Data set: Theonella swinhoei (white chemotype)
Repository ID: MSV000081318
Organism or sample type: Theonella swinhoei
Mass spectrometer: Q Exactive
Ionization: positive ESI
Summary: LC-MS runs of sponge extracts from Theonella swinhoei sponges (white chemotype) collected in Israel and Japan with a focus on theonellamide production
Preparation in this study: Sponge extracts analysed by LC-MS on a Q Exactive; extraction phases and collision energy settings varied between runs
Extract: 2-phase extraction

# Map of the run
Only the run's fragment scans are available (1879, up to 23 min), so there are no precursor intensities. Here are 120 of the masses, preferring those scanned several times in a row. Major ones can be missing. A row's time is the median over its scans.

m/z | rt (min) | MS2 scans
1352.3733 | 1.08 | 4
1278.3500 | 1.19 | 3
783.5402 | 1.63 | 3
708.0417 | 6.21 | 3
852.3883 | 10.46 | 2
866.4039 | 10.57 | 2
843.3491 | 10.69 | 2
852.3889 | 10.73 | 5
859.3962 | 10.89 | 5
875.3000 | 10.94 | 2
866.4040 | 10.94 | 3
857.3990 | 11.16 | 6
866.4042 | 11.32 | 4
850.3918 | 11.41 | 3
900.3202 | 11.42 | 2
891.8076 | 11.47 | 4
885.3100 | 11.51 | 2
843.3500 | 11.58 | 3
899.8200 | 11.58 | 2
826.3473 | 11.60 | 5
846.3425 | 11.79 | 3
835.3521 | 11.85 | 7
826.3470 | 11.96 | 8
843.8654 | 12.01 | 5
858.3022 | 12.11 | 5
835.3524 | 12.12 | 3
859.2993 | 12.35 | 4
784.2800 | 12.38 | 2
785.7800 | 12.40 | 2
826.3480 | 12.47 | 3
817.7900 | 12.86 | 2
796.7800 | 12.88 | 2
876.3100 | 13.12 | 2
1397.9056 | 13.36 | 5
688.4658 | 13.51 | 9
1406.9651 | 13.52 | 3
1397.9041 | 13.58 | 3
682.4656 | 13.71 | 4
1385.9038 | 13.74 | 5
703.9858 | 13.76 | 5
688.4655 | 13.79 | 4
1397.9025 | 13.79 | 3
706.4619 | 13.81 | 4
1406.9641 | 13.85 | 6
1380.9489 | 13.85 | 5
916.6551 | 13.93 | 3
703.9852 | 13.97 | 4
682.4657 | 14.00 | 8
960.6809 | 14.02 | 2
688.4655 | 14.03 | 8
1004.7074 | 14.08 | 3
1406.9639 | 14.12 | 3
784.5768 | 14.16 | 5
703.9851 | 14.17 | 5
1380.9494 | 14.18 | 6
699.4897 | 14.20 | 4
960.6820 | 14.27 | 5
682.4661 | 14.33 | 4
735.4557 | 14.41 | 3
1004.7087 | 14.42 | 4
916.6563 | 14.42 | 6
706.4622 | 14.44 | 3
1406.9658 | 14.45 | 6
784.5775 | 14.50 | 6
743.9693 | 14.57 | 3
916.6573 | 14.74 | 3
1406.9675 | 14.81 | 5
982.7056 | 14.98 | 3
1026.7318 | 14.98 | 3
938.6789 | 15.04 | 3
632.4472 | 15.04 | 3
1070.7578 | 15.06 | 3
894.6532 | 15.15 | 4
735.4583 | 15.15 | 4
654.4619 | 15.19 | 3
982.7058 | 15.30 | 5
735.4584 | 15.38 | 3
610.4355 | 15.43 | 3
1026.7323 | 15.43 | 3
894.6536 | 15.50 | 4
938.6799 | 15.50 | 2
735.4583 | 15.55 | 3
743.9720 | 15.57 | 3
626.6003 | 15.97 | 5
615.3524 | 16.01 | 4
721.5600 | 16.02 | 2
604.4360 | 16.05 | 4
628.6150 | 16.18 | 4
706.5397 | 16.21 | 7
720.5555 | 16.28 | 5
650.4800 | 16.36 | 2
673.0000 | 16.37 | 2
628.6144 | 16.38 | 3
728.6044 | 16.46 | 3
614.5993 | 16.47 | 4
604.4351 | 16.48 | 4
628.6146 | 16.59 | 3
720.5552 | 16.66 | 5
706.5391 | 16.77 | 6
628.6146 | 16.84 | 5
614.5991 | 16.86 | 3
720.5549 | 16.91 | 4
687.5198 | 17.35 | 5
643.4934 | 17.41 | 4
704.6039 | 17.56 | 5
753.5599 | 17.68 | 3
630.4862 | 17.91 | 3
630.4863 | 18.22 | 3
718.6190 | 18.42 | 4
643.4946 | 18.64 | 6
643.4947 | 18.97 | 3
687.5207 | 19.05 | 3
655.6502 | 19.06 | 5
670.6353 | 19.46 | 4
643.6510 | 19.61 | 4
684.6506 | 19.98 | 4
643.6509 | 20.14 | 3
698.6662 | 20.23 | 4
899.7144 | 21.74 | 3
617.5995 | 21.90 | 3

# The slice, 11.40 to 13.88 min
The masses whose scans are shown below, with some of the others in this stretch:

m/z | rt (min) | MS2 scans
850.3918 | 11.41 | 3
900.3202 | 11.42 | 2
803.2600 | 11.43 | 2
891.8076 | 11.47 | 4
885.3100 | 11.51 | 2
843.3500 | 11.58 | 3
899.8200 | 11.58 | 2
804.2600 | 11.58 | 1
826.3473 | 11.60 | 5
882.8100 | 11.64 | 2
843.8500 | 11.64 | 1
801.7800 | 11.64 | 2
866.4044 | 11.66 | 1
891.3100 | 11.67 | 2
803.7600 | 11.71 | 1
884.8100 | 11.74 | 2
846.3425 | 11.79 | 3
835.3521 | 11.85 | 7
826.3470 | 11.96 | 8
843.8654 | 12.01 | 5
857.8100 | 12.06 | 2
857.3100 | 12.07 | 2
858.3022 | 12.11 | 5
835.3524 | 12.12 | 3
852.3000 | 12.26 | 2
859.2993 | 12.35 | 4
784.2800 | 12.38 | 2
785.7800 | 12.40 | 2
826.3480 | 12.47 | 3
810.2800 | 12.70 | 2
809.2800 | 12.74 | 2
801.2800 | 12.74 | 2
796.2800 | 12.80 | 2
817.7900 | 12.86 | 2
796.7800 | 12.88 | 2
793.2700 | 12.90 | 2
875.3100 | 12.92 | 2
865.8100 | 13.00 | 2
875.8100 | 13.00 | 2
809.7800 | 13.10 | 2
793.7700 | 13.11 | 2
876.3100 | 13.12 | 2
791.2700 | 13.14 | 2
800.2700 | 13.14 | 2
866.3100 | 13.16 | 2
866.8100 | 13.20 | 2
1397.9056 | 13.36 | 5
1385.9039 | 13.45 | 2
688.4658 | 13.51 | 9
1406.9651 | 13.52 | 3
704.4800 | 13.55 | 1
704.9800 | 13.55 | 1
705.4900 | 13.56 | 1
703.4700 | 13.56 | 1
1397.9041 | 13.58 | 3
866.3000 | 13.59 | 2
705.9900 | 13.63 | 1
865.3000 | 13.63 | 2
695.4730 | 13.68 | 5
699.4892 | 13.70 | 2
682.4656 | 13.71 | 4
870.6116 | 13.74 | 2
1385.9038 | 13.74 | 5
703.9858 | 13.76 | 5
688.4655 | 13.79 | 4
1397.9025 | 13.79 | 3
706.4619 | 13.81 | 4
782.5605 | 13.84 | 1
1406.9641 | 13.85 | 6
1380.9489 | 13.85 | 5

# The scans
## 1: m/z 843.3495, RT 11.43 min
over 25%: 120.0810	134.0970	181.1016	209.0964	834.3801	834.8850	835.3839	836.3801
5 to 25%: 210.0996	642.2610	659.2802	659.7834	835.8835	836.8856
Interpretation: By mass alone: 134.0970 C9H12N+, 120.0810 C8H10N+. Possible markers: 120.0810 (phenylalanine immonium). No formula scored well. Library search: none.

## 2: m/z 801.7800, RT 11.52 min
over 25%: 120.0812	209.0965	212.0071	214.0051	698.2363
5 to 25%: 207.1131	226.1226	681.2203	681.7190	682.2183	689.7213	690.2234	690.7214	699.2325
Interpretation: By mass alone: 120.0812 C8H10N+. Possible markers: 120.0812 (phenylalanine immonium). No formula scored well. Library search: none.

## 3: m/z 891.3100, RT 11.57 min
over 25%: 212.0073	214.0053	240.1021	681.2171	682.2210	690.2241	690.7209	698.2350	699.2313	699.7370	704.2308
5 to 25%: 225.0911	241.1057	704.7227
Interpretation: No formula scored well. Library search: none.

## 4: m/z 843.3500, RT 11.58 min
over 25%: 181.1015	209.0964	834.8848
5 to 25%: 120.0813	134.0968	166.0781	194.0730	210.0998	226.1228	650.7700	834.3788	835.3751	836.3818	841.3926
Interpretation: By mass alone: 134.0968 C9H12N+, 120.0813 C8H10N+. Possible markers: 120.0813 (phenylalanine immonium). No formula scored well. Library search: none.

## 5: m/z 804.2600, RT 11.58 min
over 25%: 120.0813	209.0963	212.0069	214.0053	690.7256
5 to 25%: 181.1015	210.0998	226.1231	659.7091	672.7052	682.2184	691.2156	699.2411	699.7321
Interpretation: By mass alone: 120.0813 C8H10N+. Possible markers: 120.0813 (phenylalanine immonium). No formula scored well. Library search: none.

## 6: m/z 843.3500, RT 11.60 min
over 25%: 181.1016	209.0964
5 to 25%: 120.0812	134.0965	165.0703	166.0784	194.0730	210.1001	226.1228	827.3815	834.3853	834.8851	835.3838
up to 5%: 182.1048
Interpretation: By mass alone: 134.0965 C9H12N+, 120.0812 C8H10N+. No formula scored well. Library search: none.

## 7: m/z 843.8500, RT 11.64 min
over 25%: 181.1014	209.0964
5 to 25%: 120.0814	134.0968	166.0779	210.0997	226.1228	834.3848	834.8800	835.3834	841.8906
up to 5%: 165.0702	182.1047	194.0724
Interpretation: By mass alone: 134.0968 C9H12N+, 120.0814 C8H10N+. No formula scored well. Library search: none.

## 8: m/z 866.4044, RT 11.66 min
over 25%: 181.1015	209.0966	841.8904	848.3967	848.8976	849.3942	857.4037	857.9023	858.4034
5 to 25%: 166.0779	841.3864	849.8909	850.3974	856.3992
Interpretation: Mass differences fit H2O to 848.3967. No formula scored well. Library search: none.

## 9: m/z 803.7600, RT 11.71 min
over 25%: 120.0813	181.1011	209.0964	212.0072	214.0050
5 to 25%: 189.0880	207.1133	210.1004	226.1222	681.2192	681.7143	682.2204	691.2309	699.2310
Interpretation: By mass alone: 120.0813 C8H10N+. Possible markers: 120.0813 (phenylalanine immonium). No formula scored well. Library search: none.

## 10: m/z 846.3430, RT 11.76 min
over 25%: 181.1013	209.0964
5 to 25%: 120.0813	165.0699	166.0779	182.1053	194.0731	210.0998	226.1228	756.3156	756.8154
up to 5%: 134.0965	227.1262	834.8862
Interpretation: Ion formula probably C43H49N7NaO10+. This ion alone may not settle the call.
Annotated peaks:
120.0813: C8H10N+
165.0699: C13H9+
166.0779: C13H10+•
181.1013: C14H13+
209.0964: C15H13O+
226.1228: C15H16NO+

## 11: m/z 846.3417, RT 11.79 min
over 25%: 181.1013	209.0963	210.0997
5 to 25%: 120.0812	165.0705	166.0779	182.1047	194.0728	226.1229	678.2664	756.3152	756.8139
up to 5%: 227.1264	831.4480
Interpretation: Ion formula probably C43H49N7NaO10+. This ion alone may not settle the call.
Annotated peaks:
120.0812: C8H10N+
165.0705: C13H9+
166.0779: C13H10+•
181.1013: C14H13+
194.0728: C12H8N3+
209.0963: C15H13O+
226.1229: C15H16NO+
678.2664: C34H37N7NaO7+ loss of C9H12O3

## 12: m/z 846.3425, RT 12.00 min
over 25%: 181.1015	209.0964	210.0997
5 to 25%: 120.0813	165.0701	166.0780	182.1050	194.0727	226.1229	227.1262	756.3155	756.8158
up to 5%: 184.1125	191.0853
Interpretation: Ion formula probably C43H49N7NaO10+. This ion alone may not settle the call.
Annotated peaks:
120.0813: C8H10N+
165.0701: C13H9+
166.0780: C13H10+•
181.1015: C14H13+
194.0727: C12H8N3+
209.0964: C15H13O+
226.1229: C15H16NO+

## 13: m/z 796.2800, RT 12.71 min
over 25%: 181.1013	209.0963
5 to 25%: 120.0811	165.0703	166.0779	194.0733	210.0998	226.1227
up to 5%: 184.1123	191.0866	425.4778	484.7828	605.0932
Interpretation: Ion formula probably C40H46NO16+.
Annotated peaks:
165.0703: C13H9+
166.0779: C13H10+•
181.1013: C14H13+
209.0963: C15H13O+
226.1227: C15H16NO+

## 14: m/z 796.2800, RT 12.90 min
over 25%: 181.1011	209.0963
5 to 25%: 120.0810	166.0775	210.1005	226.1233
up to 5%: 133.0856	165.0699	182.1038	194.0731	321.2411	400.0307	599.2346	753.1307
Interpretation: Ion formula probably C40H46NO16+.
Annotated peaks:
165.0699: C13H9+
166.0775: C13H10+•
181.1011: C14H13+
209.0963: C15H13O+
226.1233: C15H16NO+

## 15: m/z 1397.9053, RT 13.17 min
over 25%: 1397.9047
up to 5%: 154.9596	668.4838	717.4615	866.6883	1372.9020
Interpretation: Ion formula probably C77H130NaO20+. A better scan would help confirm this.

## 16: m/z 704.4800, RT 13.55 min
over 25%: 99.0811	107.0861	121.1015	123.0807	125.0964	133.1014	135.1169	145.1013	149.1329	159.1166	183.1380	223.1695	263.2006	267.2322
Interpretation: By mass alone: 149.1329 C11H17+, 145.1013 C11H13+, 135.1169 C10H15+, 133.1014 C10H13+, 125.0964 C8H13O+, 123.0807 C8H11O+, 121.1015 C9H13+, 107.0861 C8H11+, 99.0811 C6H11O+. Tentative formulas, best first: C33H70NO14+ 0.23. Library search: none.

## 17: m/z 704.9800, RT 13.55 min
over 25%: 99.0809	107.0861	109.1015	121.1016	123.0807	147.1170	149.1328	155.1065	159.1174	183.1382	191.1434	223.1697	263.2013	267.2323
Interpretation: By mass alone: 159.1174 C12H15+, 149.1328 C11H17+, 147.1170 C11H15+, 121.1016 C9H13+, 109.1015 C8H13+, 107.0861 C8H11+, 99.0809 C6H11O+. No formula scored well. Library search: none.

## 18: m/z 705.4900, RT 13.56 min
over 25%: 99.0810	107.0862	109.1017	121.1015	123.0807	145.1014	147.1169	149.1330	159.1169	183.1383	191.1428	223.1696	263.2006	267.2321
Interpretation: By mass alone: 159.1169 C12H15+, 149.1330 C11H17+, 147.1169 C11H15+, 145.1014 C11H13+, 123.0807 C8H11O+, 121.1015 C9H13+, 109.1017 C8H13+, 107.0862 C8H11+, 99.0810 C6H11O+. Tentative formulas, best first: C36H69N2O11+ 0.11. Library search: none.

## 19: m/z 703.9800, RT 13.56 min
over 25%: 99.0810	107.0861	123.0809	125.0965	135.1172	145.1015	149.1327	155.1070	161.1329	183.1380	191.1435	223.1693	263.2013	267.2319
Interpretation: By mass alone: 161.1329 C12H17+, 149.1327 C11H17+, 145.1015 C11H13+, 135.1172 C10H15+, 125.0965 C8H13O+, 123.0809 C8H11O+, 107.0861 C8H11+, 99.0810 C6H11O+. No formula scored well. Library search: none.

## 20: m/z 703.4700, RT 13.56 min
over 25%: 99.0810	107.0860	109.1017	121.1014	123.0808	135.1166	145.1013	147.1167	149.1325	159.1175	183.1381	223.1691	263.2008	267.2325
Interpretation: By mass alone: 159.1175 C12H15+, 149.1325 C11H17+, 147.1167 C11H15+, 145.1013 C11H13+, 123.0808 C8H11O+, 121.1014 C9H13+, 109.1017 C8H13+, 107.0860 C8H11+, 99.0810 C6H11O+. No formula scored well. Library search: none.

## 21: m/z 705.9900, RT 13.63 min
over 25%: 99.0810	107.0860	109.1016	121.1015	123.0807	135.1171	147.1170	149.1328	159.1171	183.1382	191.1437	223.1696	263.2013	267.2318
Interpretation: By mass alone: 159.1171 C12H15+, 149.1328 C11H17+, 147.1170 C11H15+, 135.1171 C10H15+, 123.0807 C8H11O+, 121.1015 C9H13+, 109.1016 C8H13+, 107.0860 C8H11+, 99.0810 C6H11O+. No formula scored well. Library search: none.

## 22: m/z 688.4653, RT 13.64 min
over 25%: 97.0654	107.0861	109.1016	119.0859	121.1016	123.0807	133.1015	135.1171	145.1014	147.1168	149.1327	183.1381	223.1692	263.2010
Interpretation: By mass alone: 149.1327 C11H17+, 147.1168 C11H15+, 145.1014 C11H13+, 135.1171 C10H15+, 133.1015 C10H13+, 123.0807 C8H11O+, 121.1016 C9H13+, 119.0859 C9H11+, 109.1016 C8H13+, 107.0861 C8H11+, 97.0654 C6H9O+. Tentative formulas, best first: C36H66NO11+ 0.14. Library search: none.

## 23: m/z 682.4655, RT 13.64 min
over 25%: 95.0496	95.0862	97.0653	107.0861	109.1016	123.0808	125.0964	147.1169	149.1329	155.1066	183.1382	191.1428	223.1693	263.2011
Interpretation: By mass alone: 149.1329 C11H17+, 147.1169 C11H15+, 125.0964 C8H13O+, 123.0808 C8H11O+, 109.1016 C8H13+, 107.0861 C8H11+, 97.0653 C6H9O+, 95.0862 C7H11+, 95.0496 C6H7O+. No formula scored well. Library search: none.

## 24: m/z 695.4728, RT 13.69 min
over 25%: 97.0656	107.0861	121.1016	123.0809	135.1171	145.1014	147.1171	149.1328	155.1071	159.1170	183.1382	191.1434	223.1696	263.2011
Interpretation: Ion formula probably C39H67O10+. This ion alone may not settle the call.
Annotated peaks:
97.0656: C6H9O+
107.0861: C8H11+
121.1016: C9H13+
123.0809: C8H11O+
135.1171: C10H15+
145.1014: C11H13+
147.1171: C11H15+
149.1328: C11H17+
155.1071: C9H15O2+
159.1170: C12H15+
183.1382: C11H19O2+
191.1434: C13H19O+
223.1696: C14H23O2+
263.2011: C17H27O2+

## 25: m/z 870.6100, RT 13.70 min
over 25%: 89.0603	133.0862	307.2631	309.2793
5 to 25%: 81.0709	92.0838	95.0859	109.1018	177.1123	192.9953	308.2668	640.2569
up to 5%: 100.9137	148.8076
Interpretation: By mass alone: 133.0862 C6H13O3+, 109.1018 C8H13+, 95.0859 C7H11+, 89.0603 C4H9O2+, 81.0709 C6H9+. Possible markers: 133.0862 (polyethylene glycol unit), 89.0603 (polyethylene glycol unit). No formula scored well. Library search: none.

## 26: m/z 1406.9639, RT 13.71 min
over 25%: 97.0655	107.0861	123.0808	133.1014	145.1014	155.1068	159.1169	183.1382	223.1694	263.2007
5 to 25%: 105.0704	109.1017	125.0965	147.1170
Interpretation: [M+NH4]+ of C78H132O20; a weak lead is Swinholide A, COC1CC(C)OC(CCC(C)C(O)C(C)C2OC(=O)C=CC(C)=CCC(O)CC3C=CCC(CC(OC)C(C)C(O)CC(O)C(C)C(C(C)C(O)C(C)CCC4CC(OC)CC(C)O4)OC(=O)C=CC(C)=CCC(O)CC4C=CCC(CC(OC)C(C)C(O)CC(O)C2C)O4)O3)C1 or something close to it.
Annotated peaks:
97.0655: C6H9O+
105.0704: C8H9+
107.0861: C8H11+
109.1017: C8H13+
123.0808: C8H11O+
125.0965: C8H13O+
133.1014: C10H13+
145.1014: C11H13+
147.1170: C11H15+
155.1068: C9H15O2+
159.1169: C12H15+
183.1382: C11H19O2+
223.1694: C14H23O2+
263.2007: C17H27O2+

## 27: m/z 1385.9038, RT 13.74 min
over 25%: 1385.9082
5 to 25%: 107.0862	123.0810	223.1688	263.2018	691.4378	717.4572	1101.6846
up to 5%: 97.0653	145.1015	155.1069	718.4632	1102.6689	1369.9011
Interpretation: Ion formula probably C76H130NaO20+.
Annotated peaks:
97.0653: C6H9O+
107.0862: C8H11+
123.0810: C8H11O+
145.1015: C11H13+
155.1069: C9H15O2+
263.2018: C17H27O2+
1385.9082: precursor
Candidates for C76H130O20 [M+Na]+, with the chance of each:
hurghadolide A, COC1CC(C)OC(CCC(C)C(O)C(C)C2OC(=O)C=CC(C)=CCC(O)CC3C=CCC(CC(OC)C(C)C(O)CC(O)C(C)C(C(C)C(O)C(C)CCC4CC(OC)CC(C)O4)OC(=O)C(C)=CCC(O)CC4C=CCC(CC(OC)C(C)C(O)CC(O)C2C)O4)O3)C1 (11%)
other (89%)

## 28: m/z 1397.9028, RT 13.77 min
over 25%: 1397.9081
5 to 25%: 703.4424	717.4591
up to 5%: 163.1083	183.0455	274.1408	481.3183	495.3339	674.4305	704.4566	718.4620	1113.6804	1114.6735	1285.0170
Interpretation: Ion formula probably C77H130NaO20+. A better scan would help confirm this.

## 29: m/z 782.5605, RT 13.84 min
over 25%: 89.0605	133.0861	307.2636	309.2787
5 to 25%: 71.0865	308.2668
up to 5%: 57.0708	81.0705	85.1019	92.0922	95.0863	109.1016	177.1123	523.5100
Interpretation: By mass alone: 89.0605 C4H9O2+, 71.0865 C5H11+. Possible markers: 89.0605 (polyethylene glycol unit). No formula scored well. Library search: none.

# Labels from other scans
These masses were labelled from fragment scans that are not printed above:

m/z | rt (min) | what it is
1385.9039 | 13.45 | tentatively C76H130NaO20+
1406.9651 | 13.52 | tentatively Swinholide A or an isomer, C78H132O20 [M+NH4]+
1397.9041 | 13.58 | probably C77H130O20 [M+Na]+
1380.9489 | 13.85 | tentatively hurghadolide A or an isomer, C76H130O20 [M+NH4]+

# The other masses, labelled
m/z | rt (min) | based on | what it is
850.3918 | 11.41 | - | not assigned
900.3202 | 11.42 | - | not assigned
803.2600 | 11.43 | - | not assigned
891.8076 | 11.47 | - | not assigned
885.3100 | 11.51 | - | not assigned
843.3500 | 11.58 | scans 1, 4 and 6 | not assigned
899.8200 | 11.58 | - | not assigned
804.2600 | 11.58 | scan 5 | not assigned
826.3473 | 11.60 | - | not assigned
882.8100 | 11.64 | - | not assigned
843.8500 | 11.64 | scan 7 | not assigned
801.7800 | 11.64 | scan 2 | not assigned
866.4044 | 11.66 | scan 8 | not assigned
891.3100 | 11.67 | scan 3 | not assigned
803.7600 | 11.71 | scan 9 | not assigned
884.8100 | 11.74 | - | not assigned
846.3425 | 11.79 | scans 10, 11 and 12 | tentatively C43H49N7NaO10+
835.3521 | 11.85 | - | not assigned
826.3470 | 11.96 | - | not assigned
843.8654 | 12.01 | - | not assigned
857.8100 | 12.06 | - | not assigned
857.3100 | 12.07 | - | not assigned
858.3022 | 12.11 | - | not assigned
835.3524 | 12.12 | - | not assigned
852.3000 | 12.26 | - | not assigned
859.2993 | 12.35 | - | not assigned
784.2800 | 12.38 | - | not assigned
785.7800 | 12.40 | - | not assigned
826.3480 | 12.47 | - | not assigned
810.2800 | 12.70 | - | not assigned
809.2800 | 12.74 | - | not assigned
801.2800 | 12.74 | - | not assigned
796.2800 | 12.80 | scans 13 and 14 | tentatively C40H46NO16+
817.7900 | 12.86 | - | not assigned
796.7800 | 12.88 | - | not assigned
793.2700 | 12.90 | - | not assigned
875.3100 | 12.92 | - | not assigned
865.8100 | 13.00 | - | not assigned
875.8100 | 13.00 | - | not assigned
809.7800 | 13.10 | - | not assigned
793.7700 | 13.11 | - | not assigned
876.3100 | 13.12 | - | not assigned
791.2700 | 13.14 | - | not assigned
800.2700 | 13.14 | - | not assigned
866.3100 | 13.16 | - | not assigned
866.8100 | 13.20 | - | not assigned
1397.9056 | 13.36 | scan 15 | tentatively C77H130NaO20+
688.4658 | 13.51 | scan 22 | not assigned
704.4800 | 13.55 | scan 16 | not assigned
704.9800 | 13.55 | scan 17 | not assigned
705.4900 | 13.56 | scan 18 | not assigned
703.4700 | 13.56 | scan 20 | not assigned
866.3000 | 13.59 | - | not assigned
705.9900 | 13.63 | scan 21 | not assigned
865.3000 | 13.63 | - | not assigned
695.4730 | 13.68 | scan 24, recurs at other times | tentatively C39H67O10+ (perhaps background, or a peak's tail)
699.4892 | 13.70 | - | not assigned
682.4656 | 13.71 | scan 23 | not assigned
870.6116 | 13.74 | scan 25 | not assigned
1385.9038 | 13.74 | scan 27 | tentatively C76H130NaO20+
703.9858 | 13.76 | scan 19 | not assigned
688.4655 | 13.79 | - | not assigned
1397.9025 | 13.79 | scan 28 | tentatively C77H130NaO20+
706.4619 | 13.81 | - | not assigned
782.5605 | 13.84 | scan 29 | not assigned
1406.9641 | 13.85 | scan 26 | tentatively Swinholide A or an isomer, C78H132O20 [M+NH4]+